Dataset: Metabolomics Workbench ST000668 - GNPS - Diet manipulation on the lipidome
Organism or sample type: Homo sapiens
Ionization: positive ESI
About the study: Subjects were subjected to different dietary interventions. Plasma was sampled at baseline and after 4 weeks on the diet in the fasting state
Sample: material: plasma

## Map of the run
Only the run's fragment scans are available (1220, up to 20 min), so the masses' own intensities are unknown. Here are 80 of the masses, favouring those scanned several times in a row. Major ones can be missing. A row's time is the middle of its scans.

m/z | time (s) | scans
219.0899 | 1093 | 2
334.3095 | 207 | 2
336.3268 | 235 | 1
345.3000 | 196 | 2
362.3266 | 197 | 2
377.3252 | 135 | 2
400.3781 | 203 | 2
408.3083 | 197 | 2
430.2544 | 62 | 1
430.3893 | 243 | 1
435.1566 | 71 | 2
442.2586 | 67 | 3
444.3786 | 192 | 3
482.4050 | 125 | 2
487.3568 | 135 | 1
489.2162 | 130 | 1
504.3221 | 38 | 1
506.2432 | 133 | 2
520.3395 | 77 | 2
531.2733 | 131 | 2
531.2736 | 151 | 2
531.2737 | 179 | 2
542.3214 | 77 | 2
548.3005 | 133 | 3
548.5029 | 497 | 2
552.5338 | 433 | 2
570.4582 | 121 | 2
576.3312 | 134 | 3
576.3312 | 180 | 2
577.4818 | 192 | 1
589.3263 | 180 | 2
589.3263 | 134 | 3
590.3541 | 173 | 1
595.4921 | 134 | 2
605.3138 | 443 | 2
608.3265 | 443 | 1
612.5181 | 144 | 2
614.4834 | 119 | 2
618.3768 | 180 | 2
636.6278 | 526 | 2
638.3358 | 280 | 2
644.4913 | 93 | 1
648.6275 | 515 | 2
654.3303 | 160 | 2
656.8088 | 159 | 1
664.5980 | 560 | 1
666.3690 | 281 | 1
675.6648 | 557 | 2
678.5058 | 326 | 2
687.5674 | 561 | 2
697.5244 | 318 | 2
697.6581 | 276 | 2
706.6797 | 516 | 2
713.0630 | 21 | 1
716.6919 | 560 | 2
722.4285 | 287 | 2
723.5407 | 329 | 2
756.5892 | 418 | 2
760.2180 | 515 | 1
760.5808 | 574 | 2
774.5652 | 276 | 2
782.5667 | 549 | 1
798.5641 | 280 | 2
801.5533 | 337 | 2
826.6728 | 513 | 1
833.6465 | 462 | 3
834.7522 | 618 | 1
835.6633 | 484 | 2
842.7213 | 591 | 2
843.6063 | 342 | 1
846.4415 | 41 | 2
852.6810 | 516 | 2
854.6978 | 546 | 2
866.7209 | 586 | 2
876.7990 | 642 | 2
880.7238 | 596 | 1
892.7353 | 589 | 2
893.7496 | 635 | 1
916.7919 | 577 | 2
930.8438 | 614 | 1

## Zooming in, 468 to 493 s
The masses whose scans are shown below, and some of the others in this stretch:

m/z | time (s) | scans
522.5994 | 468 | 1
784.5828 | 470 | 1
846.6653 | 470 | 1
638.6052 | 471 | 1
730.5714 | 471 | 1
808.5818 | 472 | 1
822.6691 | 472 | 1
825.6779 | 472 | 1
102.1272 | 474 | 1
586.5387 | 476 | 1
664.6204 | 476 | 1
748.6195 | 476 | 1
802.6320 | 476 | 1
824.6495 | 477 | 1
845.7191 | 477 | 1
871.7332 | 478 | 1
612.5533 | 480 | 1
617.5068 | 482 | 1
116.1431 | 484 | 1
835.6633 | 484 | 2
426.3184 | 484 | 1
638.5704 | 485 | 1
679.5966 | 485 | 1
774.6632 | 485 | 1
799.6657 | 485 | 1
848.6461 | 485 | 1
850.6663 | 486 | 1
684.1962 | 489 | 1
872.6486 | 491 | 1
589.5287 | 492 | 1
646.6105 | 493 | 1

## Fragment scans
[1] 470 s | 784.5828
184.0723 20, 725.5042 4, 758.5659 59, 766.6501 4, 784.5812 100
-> C44H83NO8P+; most likely C44H82NO8P as [M+H]+. No structure assigned.
Annotated peaks: 184.0723 C5H15NO4P+; 758.5659 C42H81NO8P+ loss of C2H2; 784.5812 C44H83NO8P+ (precursor)

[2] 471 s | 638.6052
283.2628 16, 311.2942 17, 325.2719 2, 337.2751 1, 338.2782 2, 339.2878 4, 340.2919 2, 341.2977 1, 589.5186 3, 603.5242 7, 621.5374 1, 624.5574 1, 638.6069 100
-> Ion formula probably C40H80NO4+.
Annotated peaks: 283.2628 C18H35O2+; 311.2942 C20H39O2+; 325.2719 C20H37O3+; 337.2751 C21H37O3+; 339.2878 C21H39O3+; 638.6069 C40H80NO4+ (precursor)

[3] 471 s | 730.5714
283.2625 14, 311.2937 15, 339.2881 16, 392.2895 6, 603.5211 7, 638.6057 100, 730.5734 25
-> Ion formula probably C41H81NO7P+.
Annotated peaks: 283.2625 C18H35O2+; 311.2937 C20H39O2+; 339.2881 C21H39O3+; 392.2895 C20H43NO4P+; 638.6057 C40H80NO4+ loss of CHO3P; 730.5734 C41H81NO7P+ (precursor)

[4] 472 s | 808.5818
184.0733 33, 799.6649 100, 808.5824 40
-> Ion formula probably C44H84NNaO8P+. Some main peaks are unassigned, so the spectrum may be mixed.

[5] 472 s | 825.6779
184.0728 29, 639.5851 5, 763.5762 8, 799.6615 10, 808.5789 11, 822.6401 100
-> Ion formula probably C48H94N2O6P+. A better scan would help confirm this.

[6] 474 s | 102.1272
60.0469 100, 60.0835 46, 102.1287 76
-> Ion formula probably C6H16N+. Some main peaks are unassigned, so the spectrum may be mixed.

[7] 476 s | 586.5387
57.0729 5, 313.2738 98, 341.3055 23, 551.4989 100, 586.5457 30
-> Ion formula probably C35H72NO5+.
Annotated peaks: 313.2738 C19H37O3+; 341.3055 C21H41O3+; 551.4989 C35H67O4+ loss of H2O + NH3; 586.5457 C35H72NO5+ (precursor)

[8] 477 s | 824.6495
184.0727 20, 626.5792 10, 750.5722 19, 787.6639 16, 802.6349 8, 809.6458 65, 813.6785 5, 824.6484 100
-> Ion formula probably C48H91NO7P+. A better scan would help confirm this.

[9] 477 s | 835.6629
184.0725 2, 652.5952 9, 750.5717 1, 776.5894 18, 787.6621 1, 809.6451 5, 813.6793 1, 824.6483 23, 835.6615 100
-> Composition C47H93N2NaO6P+; not identified further.
Annotated peaks: 750.5717 C42H82NNaO6P+ loss of C5H11N; 776.5894 C44H84NNaO6P+ loss of C3H9N; 809.6451 C45H91N2NaO6P+ loss of C2H2; 835.6615 C47H93N2NaO6P+ (precursor)

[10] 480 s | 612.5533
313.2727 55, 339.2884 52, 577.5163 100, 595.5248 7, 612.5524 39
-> DG 16:0_18:1, C37H70O5, [M+NH4]+; diacylglycerol by its class-specific fragments.
Annotated peaks: 313.2727 C19H37O3+; 339.2884 C21H39O3+; 577.5163 C37H69O4+ loss of H2O + NH3; 595.5248 C37H71O5+ loss of NH3; 612.5524 C37H74NO5+ (precursor)

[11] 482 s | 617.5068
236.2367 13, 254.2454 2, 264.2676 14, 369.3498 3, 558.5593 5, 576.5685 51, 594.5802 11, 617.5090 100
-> Elutes with scan 10, and together they fit one molecule, C37H70O5, as [M+NH4]+ there and [M+Na]+ here. So this ion is probably C37H70NaO5+.

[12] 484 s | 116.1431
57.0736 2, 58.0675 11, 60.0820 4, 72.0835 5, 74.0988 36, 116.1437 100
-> Composition C7H18N+; not identified further. A better scan would help confirm this.

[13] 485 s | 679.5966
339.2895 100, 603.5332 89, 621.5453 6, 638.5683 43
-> Composition C41H79N2O5+; not identified further. Another ion of the same compound would help confirm this.
Annotated peaks: 339.2895 C21H39O3+; 603.5332 C39H71O4+ loss of C2H8N2O; 621.5453 C39H73O5+ loss of C2H6N2; 638.5683 C39H76NO5+ loss of C2H3N

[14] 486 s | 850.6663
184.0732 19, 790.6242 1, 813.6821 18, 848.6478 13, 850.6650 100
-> C50H93NO7P+; most likely C50H92NO7P as [M+H]+. No structure assigned.

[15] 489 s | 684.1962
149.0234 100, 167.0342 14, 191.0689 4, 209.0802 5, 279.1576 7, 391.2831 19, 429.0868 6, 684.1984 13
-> Likely siloxane background ion. A better scan would help confirm this.

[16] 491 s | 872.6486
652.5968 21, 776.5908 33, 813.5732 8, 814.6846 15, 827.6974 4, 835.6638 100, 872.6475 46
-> Ion formula probably C50H92NNaO7P+. Another ion of the same compound would help confirm this.

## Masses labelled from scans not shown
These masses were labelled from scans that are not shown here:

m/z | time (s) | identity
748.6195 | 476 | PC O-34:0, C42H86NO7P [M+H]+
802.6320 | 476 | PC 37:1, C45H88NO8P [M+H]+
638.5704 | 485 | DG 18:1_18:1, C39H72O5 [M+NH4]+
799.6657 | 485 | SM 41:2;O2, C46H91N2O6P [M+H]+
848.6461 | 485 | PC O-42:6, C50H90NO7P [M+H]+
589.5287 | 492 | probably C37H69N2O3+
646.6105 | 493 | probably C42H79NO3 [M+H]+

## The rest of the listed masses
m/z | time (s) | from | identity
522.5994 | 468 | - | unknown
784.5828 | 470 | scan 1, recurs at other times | probably C44H82NO8P [M+H]+ (perhaps background, or a peak's tail)
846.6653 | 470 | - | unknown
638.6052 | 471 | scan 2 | tentatively C40H80NO4+
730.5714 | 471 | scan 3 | tentatively C41H81NO7P+
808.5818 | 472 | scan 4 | tentatively C44H84NNaO8P+ (the spectrum may be mixed)
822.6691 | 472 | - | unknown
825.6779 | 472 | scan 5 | tentatively C48H94N2O6P+
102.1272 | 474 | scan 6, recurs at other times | tentatively C6H16N+ (the spectrum may be mixed) (perhaps background, or a peak's tail)
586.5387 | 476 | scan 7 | tentatively C35H72NO5+
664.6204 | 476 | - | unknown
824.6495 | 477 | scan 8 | tentatively C48H91NO7P+
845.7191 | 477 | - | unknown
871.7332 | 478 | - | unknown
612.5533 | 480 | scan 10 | DG 16:0_18:1, C37H70O5 [M+NH4]+
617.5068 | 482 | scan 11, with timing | probably [M+Na]+ of the molecule that gives 612.5533 (DG 16:0_18:1)
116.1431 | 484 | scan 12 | probably C7H18N+
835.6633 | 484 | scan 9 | C47H93N2NaO6P+
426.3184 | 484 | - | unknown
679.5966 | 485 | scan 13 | probably C41H79N2O5+
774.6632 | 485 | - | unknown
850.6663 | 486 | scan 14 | probably C50H92NO7P [M+H]+
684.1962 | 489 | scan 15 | probably a siloxane background ion
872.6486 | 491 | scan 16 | tentatively C50H92NNaO7P+

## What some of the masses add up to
- At 480 s, 2 masses probably come from one molecule, DG 16:0_18:1 (C37H70O5): 612.5533 [M+NH4]+ and 617.5068 [M+Na]+.